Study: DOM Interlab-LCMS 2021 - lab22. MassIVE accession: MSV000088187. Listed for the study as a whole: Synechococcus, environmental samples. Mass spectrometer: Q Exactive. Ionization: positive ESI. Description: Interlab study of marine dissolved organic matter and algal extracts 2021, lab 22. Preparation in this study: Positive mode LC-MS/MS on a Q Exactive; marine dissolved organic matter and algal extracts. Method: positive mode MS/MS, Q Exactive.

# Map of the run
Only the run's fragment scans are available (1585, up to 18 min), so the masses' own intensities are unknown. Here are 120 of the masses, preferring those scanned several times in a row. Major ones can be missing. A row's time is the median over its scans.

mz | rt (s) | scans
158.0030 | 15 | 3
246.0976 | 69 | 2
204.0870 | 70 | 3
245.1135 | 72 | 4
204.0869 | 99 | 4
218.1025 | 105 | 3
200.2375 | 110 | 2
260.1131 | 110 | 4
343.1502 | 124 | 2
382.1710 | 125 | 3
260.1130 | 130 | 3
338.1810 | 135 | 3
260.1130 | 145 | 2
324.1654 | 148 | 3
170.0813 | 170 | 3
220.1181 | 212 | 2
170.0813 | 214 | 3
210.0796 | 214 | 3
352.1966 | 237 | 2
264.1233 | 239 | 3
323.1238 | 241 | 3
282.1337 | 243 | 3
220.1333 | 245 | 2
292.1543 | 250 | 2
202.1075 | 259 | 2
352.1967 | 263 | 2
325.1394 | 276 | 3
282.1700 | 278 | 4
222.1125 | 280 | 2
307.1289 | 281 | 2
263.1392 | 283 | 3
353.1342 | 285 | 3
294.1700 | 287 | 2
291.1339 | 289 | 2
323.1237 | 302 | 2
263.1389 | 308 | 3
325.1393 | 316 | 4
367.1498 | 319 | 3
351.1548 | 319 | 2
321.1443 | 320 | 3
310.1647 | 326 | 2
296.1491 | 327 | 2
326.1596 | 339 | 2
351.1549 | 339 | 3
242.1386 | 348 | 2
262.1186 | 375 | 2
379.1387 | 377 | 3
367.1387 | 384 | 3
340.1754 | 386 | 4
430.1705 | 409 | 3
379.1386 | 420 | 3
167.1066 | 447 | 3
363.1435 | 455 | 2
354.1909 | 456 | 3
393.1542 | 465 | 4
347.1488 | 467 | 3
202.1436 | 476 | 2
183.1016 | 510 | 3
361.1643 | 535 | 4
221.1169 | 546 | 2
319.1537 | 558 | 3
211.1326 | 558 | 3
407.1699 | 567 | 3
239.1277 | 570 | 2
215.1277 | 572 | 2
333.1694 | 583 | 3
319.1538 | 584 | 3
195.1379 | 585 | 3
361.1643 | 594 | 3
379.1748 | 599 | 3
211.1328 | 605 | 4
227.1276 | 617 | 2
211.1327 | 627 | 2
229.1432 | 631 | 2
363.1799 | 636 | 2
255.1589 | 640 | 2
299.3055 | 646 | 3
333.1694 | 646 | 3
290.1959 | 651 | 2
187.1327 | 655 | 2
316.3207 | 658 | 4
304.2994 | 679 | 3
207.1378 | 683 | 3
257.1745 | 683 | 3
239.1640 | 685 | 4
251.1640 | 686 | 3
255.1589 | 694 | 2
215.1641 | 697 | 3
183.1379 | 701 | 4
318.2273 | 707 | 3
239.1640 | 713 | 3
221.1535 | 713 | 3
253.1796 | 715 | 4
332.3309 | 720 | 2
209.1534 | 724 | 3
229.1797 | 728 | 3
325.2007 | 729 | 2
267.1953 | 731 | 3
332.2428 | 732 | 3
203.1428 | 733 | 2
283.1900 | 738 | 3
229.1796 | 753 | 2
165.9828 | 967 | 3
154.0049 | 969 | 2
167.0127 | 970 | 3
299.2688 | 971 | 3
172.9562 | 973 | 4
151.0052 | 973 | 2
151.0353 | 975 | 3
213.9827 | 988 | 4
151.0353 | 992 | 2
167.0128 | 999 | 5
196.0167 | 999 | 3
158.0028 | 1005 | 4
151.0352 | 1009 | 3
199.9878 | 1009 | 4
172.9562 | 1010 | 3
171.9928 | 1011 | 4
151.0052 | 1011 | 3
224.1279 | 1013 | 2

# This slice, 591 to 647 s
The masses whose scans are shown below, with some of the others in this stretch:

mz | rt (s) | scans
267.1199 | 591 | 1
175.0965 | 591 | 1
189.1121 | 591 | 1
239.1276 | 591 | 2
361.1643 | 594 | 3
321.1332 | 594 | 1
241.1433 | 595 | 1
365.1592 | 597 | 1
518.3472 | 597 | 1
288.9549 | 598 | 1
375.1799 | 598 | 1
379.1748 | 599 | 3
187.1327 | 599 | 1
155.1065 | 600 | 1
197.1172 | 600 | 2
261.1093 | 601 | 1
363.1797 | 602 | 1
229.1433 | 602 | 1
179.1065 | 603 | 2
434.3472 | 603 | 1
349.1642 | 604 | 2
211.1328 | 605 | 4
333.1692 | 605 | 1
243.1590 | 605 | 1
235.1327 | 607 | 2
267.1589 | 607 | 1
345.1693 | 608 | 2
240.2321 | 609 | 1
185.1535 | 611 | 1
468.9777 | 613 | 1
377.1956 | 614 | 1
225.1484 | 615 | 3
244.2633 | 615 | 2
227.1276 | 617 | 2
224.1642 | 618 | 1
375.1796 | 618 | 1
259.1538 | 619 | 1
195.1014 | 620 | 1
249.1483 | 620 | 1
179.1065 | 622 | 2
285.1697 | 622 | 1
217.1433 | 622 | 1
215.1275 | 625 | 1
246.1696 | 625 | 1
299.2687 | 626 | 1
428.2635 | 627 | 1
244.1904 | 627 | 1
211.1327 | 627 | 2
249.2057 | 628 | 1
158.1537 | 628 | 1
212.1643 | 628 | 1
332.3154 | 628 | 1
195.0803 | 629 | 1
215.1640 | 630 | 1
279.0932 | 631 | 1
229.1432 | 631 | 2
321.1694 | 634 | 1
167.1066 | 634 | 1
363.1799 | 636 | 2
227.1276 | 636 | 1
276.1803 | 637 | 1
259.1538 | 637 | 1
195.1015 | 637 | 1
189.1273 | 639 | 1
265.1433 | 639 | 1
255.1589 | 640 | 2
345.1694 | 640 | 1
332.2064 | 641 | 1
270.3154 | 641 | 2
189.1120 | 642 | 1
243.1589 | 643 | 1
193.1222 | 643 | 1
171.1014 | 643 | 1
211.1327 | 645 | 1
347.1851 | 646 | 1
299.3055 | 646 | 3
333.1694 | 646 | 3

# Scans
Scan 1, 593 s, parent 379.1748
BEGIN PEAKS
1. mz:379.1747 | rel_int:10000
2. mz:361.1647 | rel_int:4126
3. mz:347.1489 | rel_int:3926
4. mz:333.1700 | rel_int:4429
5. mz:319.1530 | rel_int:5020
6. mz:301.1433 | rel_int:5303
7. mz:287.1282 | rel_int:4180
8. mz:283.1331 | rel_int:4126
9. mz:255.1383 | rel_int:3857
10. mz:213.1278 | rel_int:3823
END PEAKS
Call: C20H27O7+; most likely C20H26O7 as [M+H]+. No structure assigned. (p = 0.92).
Candidates for C20H26O7 [M+H]+, with the chance of each: COC(=O)CC1OC(=O)C=C2C3(C)CCCC(C)(C(C)=O)C3C(O)C3OC213, p=15%; none of these, p=85%
Peaks: 213.1278: C15H17O+; 255.1383: C17H19O2+; 283.1331: C18H19O3+; 287.1282: C17H19O4+ loss of C3H8O3; 301.1433: C18H21O4+ loss of C2H6O3; 319.1530: C18H23O5+ loss of C2H4O2; 333.1700: C19H25O5+ loss of CH2O2; 347.1489: C19H23O6+ loss of CH4O; 361.1647: C20H25O6+ loss of H2O; 379.1747: C20H27O7+ (precursor)

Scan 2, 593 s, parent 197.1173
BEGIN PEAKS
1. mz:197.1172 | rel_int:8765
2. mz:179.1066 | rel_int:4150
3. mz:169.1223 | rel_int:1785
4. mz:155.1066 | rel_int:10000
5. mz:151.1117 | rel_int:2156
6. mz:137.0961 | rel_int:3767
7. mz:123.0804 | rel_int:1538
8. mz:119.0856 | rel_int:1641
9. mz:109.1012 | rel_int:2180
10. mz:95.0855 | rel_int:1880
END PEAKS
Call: Composition C11H17O3+; not identified further. (p = 1.00).
Peaks: 95.0855: C7H11+; 109.1012: C8H13+ loss of C3H4O3; 119.0856: C9H11+ loss of C2H6O3; 123.0804: C8H11O+ loss of C3H6O2; 137.0961: C9H13O+ loss of C2H4O2; 151.1117: C10H15O+ loss of CH2O2; 155.1066: C9H15O2+ loss of C2H2O; 169.1223: C10H17O2+ loss of CO; 179.1066: C11H15O2+ loss of H2O; 197.1172: C11H17O3+ (precursor)

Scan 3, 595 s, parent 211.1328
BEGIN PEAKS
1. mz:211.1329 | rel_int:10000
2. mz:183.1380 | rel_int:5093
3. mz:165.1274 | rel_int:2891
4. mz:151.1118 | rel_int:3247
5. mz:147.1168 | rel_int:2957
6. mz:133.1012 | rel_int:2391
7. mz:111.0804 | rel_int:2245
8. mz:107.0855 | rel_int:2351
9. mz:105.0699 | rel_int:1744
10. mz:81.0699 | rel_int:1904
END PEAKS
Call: Composition C12H19O3+; not identified further. (p = 1.00).
Peaks: 81.0699: C6H9+; 105.0699: C8H9+; 107.0855: C8H11+; 111.0804: C7H11O+; 133.1012: C10H13+ loss of C2H6O3; 147.1168: C11H15+ loss of CH2O2 + H2O; 151.1118: C10H15O+ loss of C2H4O2; 165.1274: C11H17O+ loss of CH2O2; 183.1380: C11H19O2+ loss of CO; 211.1329: C12H19O3+ (precursor)

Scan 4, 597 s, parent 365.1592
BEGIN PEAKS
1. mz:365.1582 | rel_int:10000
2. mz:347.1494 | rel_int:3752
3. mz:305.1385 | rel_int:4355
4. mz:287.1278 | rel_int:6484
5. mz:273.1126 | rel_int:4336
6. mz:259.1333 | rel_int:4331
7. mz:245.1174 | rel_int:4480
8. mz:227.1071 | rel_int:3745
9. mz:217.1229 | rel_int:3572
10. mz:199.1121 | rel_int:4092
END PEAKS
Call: C19H25O7+; most likely C19H24O7 as [M+H]+. No structure assigned. (p = 0.84).
Peaks: 199.1121: C14H15O+; 217.1229: C14H17O2+; 227.1071: C15H15O2+; 245.1174: C15H17O3+; 259.1333: C16H19O3+; 273.1126: C16H17O4+ loss of C3H8O3; 287.1278: C17H19O4+ loss of C2H6O3; 305.1385: C17H21O5+ loss of C2H4O2; 347.1494: C19H23O6+ loss of H2O; 365.1582: C19H25O7+ (precursor)

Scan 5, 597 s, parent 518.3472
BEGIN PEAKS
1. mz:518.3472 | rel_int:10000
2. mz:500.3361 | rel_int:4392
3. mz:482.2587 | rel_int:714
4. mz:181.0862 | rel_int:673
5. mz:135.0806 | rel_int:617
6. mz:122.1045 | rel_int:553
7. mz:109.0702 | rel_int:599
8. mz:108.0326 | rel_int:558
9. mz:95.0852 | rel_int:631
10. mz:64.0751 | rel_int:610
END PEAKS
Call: Ion formula probably C30H48NO6+. (p = 0.73).
Peaks: 95.0852: C7H11+; 135.0806: C9H11O+; 181.0862: C10H13O3+; 500.3361: C30H46NO5+ loss of H2O; 518.3472: C30H48NO6+ (precursor)

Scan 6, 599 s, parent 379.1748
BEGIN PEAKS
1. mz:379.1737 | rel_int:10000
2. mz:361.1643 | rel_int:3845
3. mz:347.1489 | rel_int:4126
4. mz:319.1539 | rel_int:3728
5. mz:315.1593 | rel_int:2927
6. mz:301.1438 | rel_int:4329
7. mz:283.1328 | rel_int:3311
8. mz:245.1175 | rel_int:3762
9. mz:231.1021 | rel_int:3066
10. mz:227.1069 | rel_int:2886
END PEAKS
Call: C20H27O7+; most likely C20H26O7 as [M+H]+. No structure assigned. (p = 0.91).
Candidates for C20H26O7 [M+H]+, with the chance of each: COC(=O)CC1OC(=O)C=C2C3(C)CCCC(C)(C(C)=O)C3C(O)C3OC213, p=15%; none of these, p=85%
Peaks: 227.1069: C15H15O2+; 231.1021: C14H15O3+; 245.1175: C15H17O3+; 283.1328: C18H19O3+; 301.1438: C18H21O4+ loss of C2H6O3; 315.1593: C19H23O4+ loss of CH2O2 + H2O; 319.1539: C18H23O5+ loss of C2H4O2; 347.1489: C19H23O6+ loss of CH4O; 361.1643: C20H25O6+ loss of H2O; 379.1737: C20H27O7+ (precursor)

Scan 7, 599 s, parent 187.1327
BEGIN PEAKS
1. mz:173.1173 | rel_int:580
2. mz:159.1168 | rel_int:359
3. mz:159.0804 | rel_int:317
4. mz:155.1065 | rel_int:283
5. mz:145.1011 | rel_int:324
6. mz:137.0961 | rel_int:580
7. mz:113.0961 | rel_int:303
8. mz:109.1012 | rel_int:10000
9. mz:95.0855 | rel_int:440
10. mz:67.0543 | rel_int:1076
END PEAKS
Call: C10H19O3+; most likely C10H18O3 as [M+H]+. No structure assigned. (p = 0.96).
Candidates for C10H18O3 [M+H]+, with the chance of each: Methyl 9-oxononanoate, COC(=O)CCCCCCCC=O, p=33%; none of these, p=67%
Peaks: 67.0543: C5H7+; 95.0855: C7H11+ loss of C3H8O3; 109.1012: C8H13+ loss of C2H6O3; 137.0961: C9H13O+; 173.1173: C9H17O3+ loss of CH2

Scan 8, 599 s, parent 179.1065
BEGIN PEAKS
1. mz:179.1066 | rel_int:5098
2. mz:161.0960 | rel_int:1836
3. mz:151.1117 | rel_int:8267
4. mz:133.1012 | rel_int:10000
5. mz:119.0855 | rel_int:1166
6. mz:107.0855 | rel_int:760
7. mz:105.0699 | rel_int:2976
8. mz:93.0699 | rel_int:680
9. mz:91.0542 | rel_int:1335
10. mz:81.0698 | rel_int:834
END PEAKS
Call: Composition C11H15O2+; not identified further. (p = 1.00).
Peaks: 81.0698: C6H9+ loss of C5H6O2; 91.0542: C7H7+ loss of C4H8O2; 93.0699: C7H9+ loss of C4H6O2; 105.0699: C8H9+ loss of C3H6O2; 107.0855: C8H11+ loss of C3H4O2; 119.0855: C9H11+ loss of C2H4O2; 133.1012: C10H13+ loss of CH2O2; 151.1117: C10H15O+ loss of CO; 161.0960: C11H13O+ loss of H2O; 179.1066: C11H15O2+ (precursor)

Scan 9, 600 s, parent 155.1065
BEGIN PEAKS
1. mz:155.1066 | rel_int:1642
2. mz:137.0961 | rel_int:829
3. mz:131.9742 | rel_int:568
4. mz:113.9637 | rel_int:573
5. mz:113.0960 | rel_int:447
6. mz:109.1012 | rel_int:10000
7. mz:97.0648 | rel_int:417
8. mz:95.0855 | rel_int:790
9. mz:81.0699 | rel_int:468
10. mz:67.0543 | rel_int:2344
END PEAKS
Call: C9H15O2+; most likely C9H14O2 as [M+H]+. No structure assigned. (p = 0.90).
Peaks: 67.0543: C5H7+ loss of C4H8O2; 81.0699: C6H9+ loss of C3H6O2; 95.0855: C7H11+ loss of C2H4O2; 97.0648: C6H9O+ loss of C3H6O; 109.1012: C8H13+ loss of CH2O2; 113.0960: C7H13O+ loss of C2H2O; 137.0961: C9H13O+ loss of H2O; 155.1066: C9H15O2+ (precursor)

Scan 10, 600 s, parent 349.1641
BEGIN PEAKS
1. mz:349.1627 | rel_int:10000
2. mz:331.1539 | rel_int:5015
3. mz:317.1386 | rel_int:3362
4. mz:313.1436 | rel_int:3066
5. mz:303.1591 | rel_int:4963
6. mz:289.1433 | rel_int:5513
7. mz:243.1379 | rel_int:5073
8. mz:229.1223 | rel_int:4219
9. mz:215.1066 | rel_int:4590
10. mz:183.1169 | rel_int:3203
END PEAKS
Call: Composition C19H25O6+; not identified further. (p = 1.00).
Peaks: 183.1169: C14H15+; 215.1066: C14H15O2+; 229.1223: C15H17O2+; 243.1379: C16H19O2+; 289.1433: C17H21O4+ loss of C2H4O2; 303.1591: C18H23O4+ loss of CH2O2; 313.1436: C19H21O4+ loss of 2 H2O; 317.1386: C18H21O5+ loss of CH4O; 331.1539: C19H23O5+ loss of H2O; 349.1627: C19H25O6+ (precursor)

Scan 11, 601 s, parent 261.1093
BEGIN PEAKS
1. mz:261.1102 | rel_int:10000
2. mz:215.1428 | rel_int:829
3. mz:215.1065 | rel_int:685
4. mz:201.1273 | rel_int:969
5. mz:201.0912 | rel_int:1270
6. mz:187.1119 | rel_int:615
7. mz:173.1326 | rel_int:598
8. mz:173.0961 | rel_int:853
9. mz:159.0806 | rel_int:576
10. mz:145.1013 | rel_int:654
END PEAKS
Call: Ion formula probably C13H18NaO4+. (p = 0.60).
Peaks: 145.1013: C11H13+; 159.0806: C11H11O+; 173.0961: C12H13O+; 187.1119: C13H15O+; 201.0912: C13H13O2+; 261.1102: C13H18NaO4+ (precursor)

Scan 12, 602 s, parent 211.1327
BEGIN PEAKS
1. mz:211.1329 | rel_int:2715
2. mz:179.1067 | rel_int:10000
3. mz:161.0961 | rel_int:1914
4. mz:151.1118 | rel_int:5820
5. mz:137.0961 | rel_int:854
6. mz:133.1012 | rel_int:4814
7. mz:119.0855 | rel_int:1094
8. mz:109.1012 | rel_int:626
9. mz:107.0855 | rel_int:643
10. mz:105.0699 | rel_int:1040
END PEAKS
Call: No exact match. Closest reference: Methyl jasmonate, CCC=CCC1C(=O)CCC1CC(=O)OC ([M+H]+ 225.1485), shifted by -14.0157 (-CH2). So [M+H]+ of C12H18O3. Likely change: one CH2 fewer (demethylated form or lower homolog). The scaffold is a hypothesis.
Peaks: 105.0699: C8H9+; 107.0855: C8H11+; 109.1012: C8H13+; 119.0855: C9H11+ loss of C3H8O3; 133.1012: C10H13+ loss of C2H6O3; 137.0961: C9H13O+ loss of C3H6O2; 151.1118: C10H15O+ loss of C2H4O2; 161.0961: C11H13O+; 179.1067: C11H15O2+ loss of CH4O; 211.1329: C12H19O3+ (precursor)

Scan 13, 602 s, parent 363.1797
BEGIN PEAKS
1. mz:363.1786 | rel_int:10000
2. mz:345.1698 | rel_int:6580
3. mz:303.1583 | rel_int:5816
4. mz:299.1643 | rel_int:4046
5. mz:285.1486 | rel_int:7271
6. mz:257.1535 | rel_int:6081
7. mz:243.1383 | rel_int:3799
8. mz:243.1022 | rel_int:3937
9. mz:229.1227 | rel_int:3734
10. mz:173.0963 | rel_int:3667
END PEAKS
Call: C20H27O6+; most likely C20H26O6 as [M+H]+. No structure assigned. (p = 0.87).
Peaks: 173.0963: C12H13O+; 229.1227: C15H17O2+; 243.1022: C15H15O3+; 243.1383: C16H19O2+; 257.1535: C17H21O2+; 285.1486: C18H21O3+ loss of C2H6O3; 299.1643: C19H23O3+ loss of CH2O2 + H2O; 303.1583: C18H23O4+ loss of C2H4O2; 345.1698: C20H25O5+ loss of H2O; 363.1786: C20H27O6+ (precursor)

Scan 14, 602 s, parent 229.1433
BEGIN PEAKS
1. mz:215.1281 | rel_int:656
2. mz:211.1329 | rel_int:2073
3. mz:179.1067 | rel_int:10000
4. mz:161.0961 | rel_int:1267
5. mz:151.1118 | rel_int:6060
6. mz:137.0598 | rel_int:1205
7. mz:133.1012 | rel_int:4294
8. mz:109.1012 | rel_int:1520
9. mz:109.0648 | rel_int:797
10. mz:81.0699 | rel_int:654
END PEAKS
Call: C12H21O4+; most likely C12H20O4 as [M+H]+. No structure assigned. (p = 0.97).
Peaks: 81.0699: C6H9+; 109.0648: C7H9O+; 109.1012: C8H13+; 133.1012: C10H13+; 151.1118: C10H15O+ loss of C2H6O3; 161.0961: C11H13O+; 179.1067: C11H15O2+; 211.1329: C12H19O3+ loss of H2O; 215.1281: C11H19O4+ loss of CH2

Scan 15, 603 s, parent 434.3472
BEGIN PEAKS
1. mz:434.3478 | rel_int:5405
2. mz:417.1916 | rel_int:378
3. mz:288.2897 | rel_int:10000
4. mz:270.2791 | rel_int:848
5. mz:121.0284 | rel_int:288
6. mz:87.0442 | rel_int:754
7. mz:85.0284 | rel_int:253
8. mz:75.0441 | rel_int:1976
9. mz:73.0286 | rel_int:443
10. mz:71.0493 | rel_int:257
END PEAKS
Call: Composition C23H48NO6+; not identified further. (p = 0.96).
Peaks: 73.0286: C3H5O2+; 75.0441: C3H7O2+; 87.0442: C4H7O2+; 270.2791: C17H36NO+; 288.2897: C17H38NO2+; 434.3478: C23H48NO6+ (precursor)

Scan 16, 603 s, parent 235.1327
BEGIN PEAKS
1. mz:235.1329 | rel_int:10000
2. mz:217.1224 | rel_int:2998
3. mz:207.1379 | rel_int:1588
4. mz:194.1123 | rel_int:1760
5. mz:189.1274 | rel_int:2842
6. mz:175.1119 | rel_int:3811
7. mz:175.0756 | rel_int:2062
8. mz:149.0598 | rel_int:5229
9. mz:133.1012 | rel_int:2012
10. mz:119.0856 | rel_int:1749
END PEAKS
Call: Composition C14H19O3+; not identified further. (p = 1.00).
Peaks: 119.0856: C9H11+; 133.1012: C10H13+; 149.0598: C9H9O2+ loss of C5H10O; 175.0756: C11H11O2+ loss of C3H8O; 175.1119: C12H15O+ loss of C2H4O2; 189.1274: C13H17O+ loss of CH2O2; 207.1379: C13H19O2+ loss of CO; 217.1224: C14H17O2+ loss of H2O; 235.1329: C14H19O3+ (precursor)

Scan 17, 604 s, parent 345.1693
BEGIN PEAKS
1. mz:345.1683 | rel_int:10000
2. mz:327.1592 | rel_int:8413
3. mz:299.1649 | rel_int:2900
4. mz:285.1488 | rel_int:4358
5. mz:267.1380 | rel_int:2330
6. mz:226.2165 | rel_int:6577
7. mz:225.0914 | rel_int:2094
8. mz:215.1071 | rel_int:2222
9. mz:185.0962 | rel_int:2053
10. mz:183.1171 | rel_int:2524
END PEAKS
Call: Composition C20H25O5+; not identified further. (p = 1.00).
Peaks: 183.1171: C14H15+; 185.0962: C13H13O+; 215.1071: C14H15O2+; 225.0914: C15H13O2+; 267.1380: C18H19O2+ loss of C2H6O3; 285.1488: C18H21O3+ loss of C2H4O2; 299.1649: C19H23O3+ loss of CH2O2; 327.1592: C20H23O4+ loss of H2O; 345.1683: C20H25O5+ (precursor)

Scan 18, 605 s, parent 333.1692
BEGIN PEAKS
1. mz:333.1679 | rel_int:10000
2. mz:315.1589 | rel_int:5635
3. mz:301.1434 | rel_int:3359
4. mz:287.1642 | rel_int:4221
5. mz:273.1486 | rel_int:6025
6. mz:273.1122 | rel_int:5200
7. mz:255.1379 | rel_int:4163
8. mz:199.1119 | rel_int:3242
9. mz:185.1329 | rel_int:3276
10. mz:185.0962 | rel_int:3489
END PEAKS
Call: Composition C19H25O5+; not identified further. (p = 1.00).
Peaks: 185.0962: C13H13O+; 185.1329: C14H17+; 199.1119: C14H15O+; 255.1379: C17H19O2+ loss of C2H6O3; 273.1122: C16H17O4+ loss of C3H8O; 273.1486: C17H21O3+ loss of C2H4O2; 287.1642: C18H23O3+ loss of CH2O2; 301.1434: C18H21O4+ loss of CH4O; 315.1589: C19H23O4+ loss of H2O; 333.1679: C19H25O5+ (precursor)

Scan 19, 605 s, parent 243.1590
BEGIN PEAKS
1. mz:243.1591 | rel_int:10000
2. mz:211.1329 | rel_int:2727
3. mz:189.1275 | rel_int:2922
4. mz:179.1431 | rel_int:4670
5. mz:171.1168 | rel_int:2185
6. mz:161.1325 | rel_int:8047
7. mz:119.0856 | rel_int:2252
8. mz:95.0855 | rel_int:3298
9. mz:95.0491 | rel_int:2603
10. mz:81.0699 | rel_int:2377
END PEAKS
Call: Composition C13H23O4+; not identified further. (p = 1.00).
Peaks: 81.0699: C6H9+; 95.0491: C6H7O+; 95.0855: C7H11+; 119.0856: C9H11+; 161.1325: C12H17+; 171.1168: C13H15+; 179.1431: C12H19O+ loss of CH2O2 + H2O; 189.1275: C13H17O+ loss of 3 H2O; 211.1329: C12H19O3+ loss of CH4O; 243.1591: C13H23O4+ (precursor)

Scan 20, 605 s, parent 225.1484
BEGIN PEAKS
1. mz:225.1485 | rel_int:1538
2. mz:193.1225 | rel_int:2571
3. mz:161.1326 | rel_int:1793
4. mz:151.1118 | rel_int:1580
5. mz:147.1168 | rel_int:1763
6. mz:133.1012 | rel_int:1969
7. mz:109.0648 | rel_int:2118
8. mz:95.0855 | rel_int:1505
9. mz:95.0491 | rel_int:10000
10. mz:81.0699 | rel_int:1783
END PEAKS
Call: C13H21O3+; most likely C13H20O3 as [M+H]+. No structure assigned. (p = 0.79).
Peaks: 81.0699: C6H9+; 95.0491: C6H7O+; 95.0855: C7H11+; 109.0648: C7H9O+; 133.1012: C10H13+ loss of C3H8O3; 147.1168: C11H15+ loss of C2H6O3; 151.1118: C10H15O+ loss of C3H6O2; 161.1326: C12H17+ loss of CH2O2 + H2O; 193.1225: C12H17O2+ loss of CH4O; 225.1485: C13H21O3+ (precursor)

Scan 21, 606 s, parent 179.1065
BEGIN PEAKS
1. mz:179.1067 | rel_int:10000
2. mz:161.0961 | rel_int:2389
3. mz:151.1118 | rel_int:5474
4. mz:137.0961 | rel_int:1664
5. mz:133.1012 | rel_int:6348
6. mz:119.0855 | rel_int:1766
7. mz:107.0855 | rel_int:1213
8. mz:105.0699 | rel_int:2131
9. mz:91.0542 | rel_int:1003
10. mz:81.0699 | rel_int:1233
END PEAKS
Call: Composition C11H15O2+; not identified further. (p = 1.00).
Peaks: 81.0699: C6H9+ loss of C5H6O2; 91.0542: C7H7+ loss of C4H8O2; 105.0699: C8H9+ loss of C3H6O2; 107.0855: C8H11+ loss of C3H4O2; 119.0855: C9H11+ loss of C2H4O2; 133.1012: C10H13+ loss of CH2O2; 137.0961: C9H13O+ loss of C2H2O; 151.1118: C10H15O+ loss of CO; 161.0961: C11H13O+ loss of H2O; 179.1067: C11H15O2+ (precursor)

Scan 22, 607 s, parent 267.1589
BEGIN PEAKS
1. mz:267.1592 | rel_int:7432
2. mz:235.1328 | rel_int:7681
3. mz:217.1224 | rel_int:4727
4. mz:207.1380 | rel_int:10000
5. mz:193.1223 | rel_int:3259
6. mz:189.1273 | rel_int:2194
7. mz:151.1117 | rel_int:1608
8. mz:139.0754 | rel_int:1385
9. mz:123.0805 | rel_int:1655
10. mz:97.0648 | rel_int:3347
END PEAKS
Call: Composition C15H23O4+; not identified further. (p = 1.00).
Peaks: 97.0648: C6H9O+; 123.0805: C8H11O+; 139.0754: C8H11O2+; 151.1117: C10H15O+; 189.1273: C13H17O+ loss of C2H6O3; 193.1223: C12H17O2+ loss of C3H6O2; 207.1380: C13H19O2+ loss of C2H4O2; 217.1224: C14H17O2+; 235.1328: C14H19O3+ loss of CH4O; 267.1592: C15H23O4+ (precursor)

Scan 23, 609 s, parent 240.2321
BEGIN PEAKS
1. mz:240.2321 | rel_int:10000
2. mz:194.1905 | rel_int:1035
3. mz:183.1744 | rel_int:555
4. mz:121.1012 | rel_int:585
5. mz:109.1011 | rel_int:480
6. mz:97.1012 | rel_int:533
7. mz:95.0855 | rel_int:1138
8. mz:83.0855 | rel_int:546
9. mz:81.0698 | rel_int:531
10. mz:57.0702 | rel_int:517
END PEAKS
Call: Composition C15H30NO+; not identified further. (p = 0.98).
Peaks: 57.0702: C4H9+; 81.0698: C6H9+; 83.0855: C6H11+; 95.0855: C7H11+; 97.1012: C7H13+; 109.1011: C8H13+; 121.1012: C9H13+; 183.1744: C12H23O+ loss of C3H7N; 194.1905: C13H24N+ loss of C2H6O; 240.2321: C15H30NO+ (precursor)

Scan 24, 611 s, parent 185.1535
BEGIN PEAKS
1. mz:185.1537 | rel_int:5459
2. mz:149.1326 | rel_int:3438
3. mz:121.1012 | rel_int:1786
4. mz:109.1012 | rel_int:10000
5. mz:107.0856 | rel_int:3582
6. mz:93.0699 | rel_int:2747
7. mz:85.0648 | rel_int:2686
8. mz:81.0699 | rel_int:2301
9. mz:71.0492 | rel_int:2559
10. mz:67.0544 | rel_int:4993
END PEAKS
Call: C11H21O2+; most likely C11H20O2 as [M+H]+. No structure assigned. (p = 0.93).
Peaks: 67.0544: C5H7+; 71.0492: C4H7O+; 81.0699: C6H9+; 85.0648: C5H9O+; 93.0699: C7H9+; 107.0856: C8H11+; 109.1012: C8H13+ loss of C3H8O2; 121.1012: C9H13+; 149.1326: C11H17+ loss of 2 H2O; 185.1537: C11H21O2+ (precursor)

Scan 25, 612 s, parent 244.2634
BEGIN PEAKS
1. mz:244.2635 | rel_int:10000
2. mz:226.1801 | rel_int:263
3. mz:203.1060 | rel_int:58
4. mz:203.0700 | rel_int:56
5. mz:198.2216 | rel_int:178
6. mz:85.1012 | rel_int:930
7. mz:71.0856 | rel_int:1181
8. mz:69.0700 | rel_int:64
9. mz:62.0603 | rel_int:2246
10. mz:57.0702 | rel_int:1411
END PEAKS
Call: C15H34NO+; most likely C15H33NO as [M+H]+. No structure assigned. (p = 0.98).
Candidates for C15H33NO [M+H]+, with the chance of each: 2-(tridecan-2-ylamino)ethanol, CCCCCCCCCCCC(C)NCCO, p=16%; none of these, p=84%
Peaks: 57.0702: C4H9+; 62.0603: C2H8NO+; 71.0856: C5H11+; 85.1012: C6H13+; 198.2216: C13H28N+ loss of C2H6O; 244.2635: C15H34NO+ (precursor)

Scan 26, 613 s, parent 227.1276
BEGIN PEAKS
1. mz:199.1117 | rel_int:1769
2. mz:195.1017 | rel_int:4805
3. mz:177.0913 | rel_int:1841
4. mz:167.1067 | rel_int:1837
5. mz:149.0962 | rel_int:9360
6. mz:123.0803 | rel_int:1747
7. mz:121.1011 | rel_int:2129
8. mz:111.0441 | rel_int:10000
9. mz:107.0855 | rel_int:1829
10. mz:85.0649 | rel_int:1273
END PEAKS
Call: C12H19O4+; most likely C12H18O4 as [M+H]+. No structure assigned. (p = 0.87).
Peaks: 85.0649: C5H9O+; 107.0855: C8H11+; 111.0441: C6H7O2+; 121.1011: C9H13+; 123.0803: C8H11O+; 149.0962: C10H13O+ loss of C2H6O3; 167.1067: C10H15O2+ loss of C2H4O2; 177.0913: C11H13O2+; 195.1017: C11H15O3+ loss of CH4O

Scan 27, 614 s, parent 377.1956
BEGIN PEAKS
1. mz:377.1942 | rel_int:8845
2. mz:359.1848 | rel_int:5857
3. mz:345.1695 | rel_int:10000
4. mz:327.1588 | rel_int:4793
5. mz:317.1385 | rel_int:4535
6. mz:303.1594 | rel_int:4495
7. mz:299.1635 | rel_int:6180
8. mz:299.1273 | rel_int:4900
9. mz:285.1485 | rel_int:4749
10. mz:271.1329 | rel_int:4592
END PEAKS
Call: Composition C21H29O6+; not identified further. (p = 0.99).
Peaks: 271.1329: C17H19O3+; 285.1485: C18H21O3+ loss of C3H8O3; 299.1273: C18H19O4+; 299.1635: C19H23O3+ loss of C2H6O3; 303.1594: C18H23O4+ loss of C3H6O2; 317.1385: C18H21O5+ loss of C3H8O; 327.1588: C20H23O4+; 345.1695: C20H25O5+ loss of CH4O; 359.1848: C21H27O5+ loss of H2O; 377.1942: C21H29O6+ (precursor)

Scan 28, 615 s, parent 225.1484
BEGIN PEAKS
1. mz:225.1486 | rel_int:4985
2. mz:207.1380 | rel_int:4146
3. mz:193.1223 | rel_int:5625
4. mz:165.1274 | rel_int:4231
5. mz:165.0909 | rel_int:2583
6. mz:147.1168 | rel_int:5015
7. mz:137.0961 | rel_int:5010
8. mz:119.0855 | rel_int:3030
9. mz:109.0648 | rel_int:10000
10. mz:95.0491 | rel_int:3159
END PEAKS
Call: Composition C13H21O3+; not identified further. (p = 1.00).
Peaks: 95.0491: C6H7O+; 109.0648: C7H9O+; 119.0855: C9H11+; 137.0961: C9H13O+ loss of C4H8O2; 147.1168: C11H15+ loss of C2H6O3; 165.0909: C10H13O2+ loss of C3H8O; 165.1274: C11H17O+ loss of C2H4O2; 193.1223: C12H17O2+ loss of CH4O; 207.1380: C13H19O2+ loss of H2O; 225.1486: C13H21O3+ (precursor)

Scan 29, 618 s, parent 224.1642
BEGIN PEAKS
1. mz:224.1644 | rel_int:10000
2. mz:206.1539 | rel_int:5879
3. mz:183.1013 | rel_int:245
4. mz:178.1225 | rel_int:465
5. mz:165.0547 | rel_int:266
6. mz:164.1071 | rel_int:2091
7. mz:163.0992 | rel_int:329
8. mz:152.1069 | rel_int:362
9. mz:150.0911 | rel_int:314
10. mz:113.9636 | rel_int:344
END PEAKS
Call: C13H22NO2+; most likely C13H21NO2 as [M+H]+. No structure assigned. (p = 0.85).
Peaks: 150.0911: C9H12NO+ loss of C4H10O; 152.1069: C9H14NO+ loss of C4H8O; 164.1071: C10H14NO+ loss of C3H8O; 178.1225: C11H16NO+ loss of C2H6O; 206.1539: C13H20NO+ loss of H2O; 224.1644: C13H22NO2+ (precursor)

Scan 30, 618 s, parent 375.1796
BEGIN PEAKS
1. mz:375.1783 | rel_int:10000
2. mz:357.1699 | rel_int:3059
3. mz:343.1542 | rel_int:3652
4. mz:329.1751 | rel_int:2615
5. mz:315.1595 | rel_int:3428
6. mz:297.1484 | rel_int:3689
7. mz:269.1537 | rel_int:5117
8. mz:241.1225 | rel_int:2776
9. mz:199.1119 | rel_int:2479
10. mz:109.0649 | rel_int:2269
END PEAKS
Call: Composition C21H27O6+; not identified further. (p = 0.99).
Peaks: 109.0649: C7H9O+; 199.1119: C14H15O+; 241.1225: C16H17O2+; 269.1537: C18H21O2+; 297.1484: C19H21O3+ loss of C2H6O3; 315.1595: C19H23O4+ loss of C2H4O2; 329.1751: C20H25O4+ loss of CH2O2; 343.1542: C20H23O5+ loss of CH4O; 357.1699: C21H25O5+ loss of H2O; 375.1783: C21H27O6+ (precursor)

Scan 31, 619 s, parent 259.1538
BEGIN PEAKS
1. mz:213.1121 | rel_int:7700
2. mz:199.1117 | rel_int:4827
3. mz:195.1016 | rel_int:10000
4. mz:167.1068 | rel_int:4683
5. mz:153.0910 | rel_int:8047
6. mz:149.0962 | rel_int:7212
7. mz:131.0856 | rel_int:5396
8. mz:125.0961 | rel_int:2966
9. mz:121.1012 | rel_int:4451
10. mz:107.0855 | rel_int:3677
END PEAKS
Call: C13H23O5+; most likely C13H22O5 as [M+H]+. No structure assigned. (p = 0.97).
Peaks: 107.0855: C8H11+; 121.1012: C9H13+; 125.0961: C8H13O+; 131.0856: C10H11+; 149.0962: C10H13O+; 153.0910: C9H13O2+; 167.1068: C10H15O2+ loss of C3H8O3; 195.1016: C11H15O3+; 213.1121: C11H17O4+ loss of C2H6O

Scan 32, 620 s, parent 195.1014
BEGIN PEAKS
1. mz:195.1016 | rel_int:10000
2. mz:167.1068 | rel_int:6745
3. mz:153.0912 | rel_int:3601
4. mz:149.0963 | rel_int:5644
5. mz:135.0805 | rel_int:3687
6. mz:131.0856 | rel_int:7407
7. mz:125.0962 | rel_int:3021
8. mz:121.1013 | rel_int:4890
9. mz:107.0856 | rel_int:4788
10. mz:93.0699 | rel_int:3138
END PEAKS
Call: Composition C11H15O3+; not identified further. (p = 1.00).
Peaks: 93.0699: C7H9+; 107.0856: C8H11+ loss of C3H4O3; 121.1013: C9H13+ loss of C2H2O3; 125.0962: C8H13O+ loss of C3H2O2; 131.0856: C10H11+ loss of CH2O2 + H2O; 135.0805: C9H11O+ loss of C2H4O2; 149.0963: C10H13O+ loss of CH2O2; 153.0912: C9H13O2+ loss of C2H2O; 167.1068: C10H15O2+ loss of CO; 195.1016: C11H15O3+ (precursor)

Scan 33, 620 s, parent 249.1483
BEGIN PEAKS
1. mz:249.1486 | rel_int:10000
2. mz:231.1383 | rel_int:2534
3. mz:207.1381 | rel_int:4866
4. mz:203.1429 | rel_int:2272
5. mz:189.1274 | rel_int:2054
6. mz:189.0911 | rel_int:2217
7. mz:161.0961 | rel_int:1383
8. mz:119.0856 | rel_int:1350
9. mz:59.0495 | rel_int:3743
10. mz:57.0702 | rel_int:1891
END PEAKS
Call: Composition C15H21O3+; not identified further. (p = 1.00).
Peaks: 57.0702: C4H9+; 59.0495: C3H7O+; 119.0856: C9H11+; 161.0961: C11H13O+ loss of C4H8O2; 189.0911: C12H13O2+ loss of C3H8O; 189.1274: C13H17O+ loss of C2H4O2; 203.1429: C14H19O+ loss of CH2O2; 207.1381: C13H19O2+ loss of C2H2O; 231.1383: C15H19O2+ loss of H2O; 249.1486: C15H21O3+ (precursor)

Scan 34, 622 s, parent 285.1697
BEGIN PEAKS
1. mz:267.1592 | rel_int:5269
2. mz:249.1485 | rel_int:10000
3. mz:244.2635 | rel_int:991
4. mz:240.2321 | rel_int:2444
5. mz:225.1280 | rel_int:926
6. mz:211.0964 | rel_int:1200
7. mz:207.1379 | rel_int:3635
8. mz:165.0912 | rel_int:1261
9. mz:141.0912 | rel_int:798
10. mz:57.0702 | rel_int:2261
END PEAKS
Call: Composition C15H25O5+; not identified further. (p = 1.00).
Peaks: 57.0702: C4H9+; 141.0912: C8H13O2+; 165.0912: C10H13O2+; 207.1379: C13H19O2+ loss of C2H6O3; 211.0964: C11H15O4+ loss of C4H10O; 249.1485: C15H21O3+ loss of 2 H2O; 267.1592: C15H23O4+ loss of H2O

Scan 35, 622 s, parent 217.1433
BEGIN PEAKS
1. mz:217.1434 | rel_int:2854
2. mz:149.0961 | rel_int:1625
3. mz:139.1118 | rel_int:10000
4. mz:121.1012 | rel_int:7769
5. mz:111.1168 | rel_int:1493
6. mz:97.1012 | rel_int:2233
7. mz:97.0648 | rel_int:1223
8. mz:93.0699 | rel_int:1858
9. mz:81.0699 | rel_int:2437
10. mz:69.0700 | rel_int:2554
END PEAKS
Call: Putatively 10-Methoxy-10-oxodecanoic acid (C11H20O4, [M+H]+): COC(=O)CCCCCCCCC(=O)O Shorthand FA 10:1;O2 methyl ester. Regioisomers cannot be ruled out by MS2.
Peaks: 69.0700: C5H9+; 81.0699: C6H9+; 93.0699: C7H9+; 97.0648: C6H9O+; 97.1012: C7H13+; 111.1168: C8H15+; 121.1012: C9H13+; 139.1118: C9H15O+ loss of C2H6O3; 149.0961: C10H13O+; 217.1434: C11H21O4+ (precursor)

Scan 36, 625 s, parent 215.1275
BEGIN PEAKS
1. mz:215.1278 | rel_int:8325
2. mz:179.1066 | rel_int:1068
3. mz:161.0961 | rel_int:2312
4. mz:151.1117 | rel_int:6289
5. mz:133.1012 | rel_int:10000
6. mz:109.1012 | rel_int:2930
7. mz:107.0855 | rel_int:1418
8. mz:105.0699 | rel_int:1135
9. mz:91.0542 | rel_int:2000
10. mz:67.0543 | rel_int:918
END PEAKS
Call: [M+H]+ of C11H18O4. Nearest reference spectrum 2-Undecenedioic acid, O=C(O)C=CCCCCCCCC(=O)O; the fit is partial, so an isomer is as likely.
Peaks: 91.0542: C7H7+; 105.0699: C8H9+; 107.0855: C8H11+; 109.1012: C8H13+; 133.1012: C10H13+; 151.1117: C10H15O+ loss of CH2O2 + H2O; 215.1278: C11H19O4+ (precursor)

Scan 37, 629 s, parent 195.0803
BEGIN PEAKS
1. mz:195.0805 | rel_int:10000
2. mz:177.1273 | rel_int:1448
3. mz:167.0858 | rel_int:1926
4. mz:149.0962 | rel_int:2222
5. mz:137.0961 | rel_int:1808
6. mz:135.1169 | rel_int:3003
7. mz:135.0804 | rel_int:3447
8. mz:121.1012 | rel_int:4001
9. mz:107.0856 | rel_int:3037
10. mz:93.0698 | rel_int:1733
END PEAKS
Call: Ion formula probably C14H11O+.

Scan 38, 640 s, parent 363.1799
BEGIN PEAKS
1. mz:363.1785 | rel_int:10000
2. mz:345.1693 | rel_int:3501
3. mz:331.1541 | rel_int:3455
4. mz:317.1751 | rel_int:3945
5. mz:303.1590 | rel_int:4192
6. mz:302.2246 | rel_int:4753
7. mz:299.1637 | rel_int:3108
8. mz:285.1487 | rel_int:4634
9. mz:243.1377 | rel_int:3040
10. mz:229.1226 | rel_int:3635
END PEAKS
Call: C20H27O6+; most likely C20H26O6 as [M+H]+. No structure assigned. (p = 0.92).
Peaks: 229.1226: C15H17O2+; 243.1377: C16H19O2+; 285.1487: C18H21O3+ loss of C2H6O3; 299.1637: C19H23O3+ loss of CH2O2 + H2O; 303.1590: C18H23O4+ loss of C2H4O2; 317.1751: C19H25O4+ loss of CH2O2; 331.1541: C19H23O5+ loss of CH4O; 345.1693: C20H25O5+ loss of H2O; 363.1785: C20H27O6+ (precursor)

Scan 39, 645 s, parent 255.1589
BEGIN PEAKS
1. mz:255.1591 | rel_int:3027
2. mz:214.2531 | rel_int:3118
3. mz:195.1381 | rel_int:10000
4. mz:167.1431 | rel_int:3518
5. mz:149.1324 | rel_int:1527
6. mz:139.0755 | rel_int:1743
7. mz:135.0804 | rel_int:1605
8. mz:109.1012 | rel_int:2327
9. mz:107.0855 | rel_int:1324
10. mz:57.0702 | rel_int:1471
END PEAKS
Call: C14H23O4+; most likely C14H22O4 as [M+H]+. No structure assigned. (p = 0.86).
Peaks: 57.0702: C4H9+; 107.0855: C8H11+; 109.1012: C8H13+; 135.0804: C9H11O+; 139.0755: C8H11O2+; 149.1324: C11H17+; 167.1431: C11H19O+ loss of C3H4O3; 195.1381: C12H19O2+ loss of C2H4O2; 255.1591: C14H23O4+ (precursor)

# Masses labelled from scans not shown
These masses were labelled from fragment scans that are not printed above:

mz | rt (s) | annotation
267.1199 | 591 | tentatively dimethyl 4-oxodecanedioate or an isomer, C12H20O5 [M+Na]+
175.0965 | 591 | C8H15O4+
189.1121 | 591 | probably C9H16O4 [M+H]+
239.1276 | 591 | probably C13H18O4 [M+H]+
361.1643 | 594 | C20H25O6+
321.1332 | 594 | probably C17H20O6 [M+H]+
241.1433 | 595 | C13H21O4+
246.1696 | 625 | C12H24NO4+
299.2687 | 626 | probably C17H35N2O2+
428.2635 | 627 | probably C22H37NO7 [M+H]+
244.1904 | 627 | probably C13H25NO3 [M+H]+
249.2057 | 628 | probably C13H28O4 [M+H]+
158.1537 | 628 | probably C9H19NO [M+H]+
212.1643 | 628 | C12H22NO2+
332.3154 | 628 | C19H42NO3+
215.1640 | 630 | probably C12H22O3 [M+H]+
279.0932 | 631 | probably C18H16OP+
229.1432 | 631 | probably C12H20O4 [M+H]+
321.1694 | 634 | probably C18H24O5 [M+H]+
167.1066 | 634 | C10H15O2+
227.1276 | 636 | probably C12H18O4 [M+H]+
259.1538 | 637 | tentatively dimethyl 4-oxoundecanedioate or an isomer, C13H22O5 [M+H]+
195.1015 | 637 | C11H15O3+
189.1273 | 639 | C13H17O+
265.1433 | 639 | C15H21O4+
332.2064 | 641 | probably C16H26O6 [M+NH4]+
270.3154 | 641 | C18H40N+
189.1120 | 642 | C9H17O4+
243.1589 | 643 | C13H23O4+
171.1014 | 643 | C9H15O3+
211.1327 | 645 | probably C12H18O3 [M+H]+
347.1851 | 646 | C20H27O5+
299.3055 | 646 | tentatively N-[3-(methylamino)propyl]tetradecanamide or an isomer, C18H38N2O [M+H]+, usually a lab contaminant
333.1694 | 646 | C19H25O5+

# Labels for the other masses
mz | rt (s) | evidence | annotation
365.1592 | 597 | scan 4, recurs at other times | probably C19H24O7 [M+H]+ (perhaps background, or a peak's tail)
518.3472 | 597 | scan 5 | tentatively C30H48NO6+
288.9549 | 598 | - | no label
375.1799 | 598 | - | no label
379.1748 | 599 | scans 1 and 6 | probably C20H26O7 [M+H]+
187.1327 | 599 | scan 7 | probably C10H18O3 [M+H]+
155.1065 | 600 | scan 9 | probably C9H14O2 [M+H]+
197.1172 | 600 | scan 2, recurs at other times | C11H17O3+ (perhaps background, or a peak's tail)
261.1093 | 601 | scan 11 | tentatively C13H18NaO4+
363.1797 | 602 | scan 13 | probably C20H26O6 [M+H]+
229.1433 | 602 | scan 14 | probably C12H20O4 [M+H]+
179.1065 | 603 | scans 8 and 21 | C11H15O2+
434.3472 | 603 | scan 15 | C23H48NO6+
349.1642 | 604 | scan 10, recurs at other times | C19H25O6+ (perhaps background, or a peak's tail)
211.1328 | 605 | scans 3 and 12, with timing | probably [M+H-H2O]+ of the molecule that gives 229.1433 (C12H20O4)
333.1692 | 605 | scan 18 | C19H25O5+
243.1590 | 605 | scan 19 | C13H23O4+
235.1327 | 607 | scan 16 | C14H19O3+
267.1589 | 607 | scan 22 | C15H23O4+
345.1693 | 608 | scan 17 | C20H25O5+
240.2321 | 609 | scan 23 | C15H30NO+
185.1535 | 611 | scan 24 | probably C11H20O2 [M+H]+
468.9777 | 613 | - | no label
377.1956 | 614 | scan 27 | C21H29O6+
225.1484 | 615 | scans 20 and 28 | probably C13H20O3 [M+H]+
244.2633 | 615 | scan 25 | probably C15H33NO [M+H]+
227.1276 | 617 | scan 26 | probably C12H18O4 [M+H]+
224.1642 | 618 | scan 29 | probably C13H21NO2 [M+H]+
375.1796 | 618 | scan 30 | C21H27O6+
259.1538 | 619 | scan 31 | probably C13H22O5 [M+H]+
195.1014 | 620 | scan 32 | C11H15O3+
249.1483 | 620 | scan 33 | C15H21O3+
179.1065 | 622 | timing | probably [M+H-2H2O]+ of the molecule that gives 215.1275 (tentatively 2-Undecenedioic acid or an isomer)
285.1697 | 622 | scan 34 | C15H25O5+
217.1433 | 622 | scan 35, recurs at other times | putatively 10-Methoxy-10-oxodecanoic acid, C11H20O4 [M+H]+, usually a lab contaminant (perhaps background, or a peak's tail)
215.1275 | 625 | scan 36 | tentatively 2-Undecenedioic acid or an isomer, C11H18O4 [M+H]+
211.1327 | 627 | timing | probably [M+H-H2O]+ of the molecule that gives 229.1432 (C12H20O4)
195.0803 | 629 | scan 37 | tentatively C14H11O+
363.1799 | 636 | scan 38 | probably C20H26O6 [M+H]+
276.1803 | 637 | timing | probably [M+NH4]+ of the molecule that gives 259.1538 (tentatively dimethyl 4-oxoundecanedioate or an isomer)
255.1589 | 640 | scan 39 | probably C14H22O4 [M+H]+
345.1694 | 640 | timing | probably [M+H-H2O]+ of the molecule that gives 363.1799 (C20H26O6)
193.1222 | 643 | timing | probably [M+H-H2O]+ of the molecule that gives 211.1327 (C12H18O3)

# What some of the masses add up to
- At 602 s, 2 masses probably come from one molecule, C12H20O4: 229.1433 [M+H]+ and 211.1328 [M+H-H2O]+.
- At 625 s, 2 masses probably come from one molecule, tentatively 2-Undecenedioic acid or an isomer (C11H18O4): 215.1275 [M+H]+ and 179.1065 [M+H-2H2O]+.
- At 631 s, 2 masses probably come from one molecule, C12H20O4: 229.1432 [M+H]+ and 211.1327 [M+H-H2O]+.
- At 636 s, 2 masses probably come from one molecule, C20H26O6: 363.1799 [M+H]+ and 345.1694 [M+H-H2O]+.
- At 637 s, 2 masses probably come from one molecule, tentatively dimethyl 4-oxoundecanedioate or an isomer (C13H22O5): 259.1538 [M+H]+ and 276.1803 [M+NH4]+.
- At 645 s, 2 masses probably come from one molecule, C12H18O3: 211.1327 [M+H]+ and 193.1222 [M+H-H2O]+.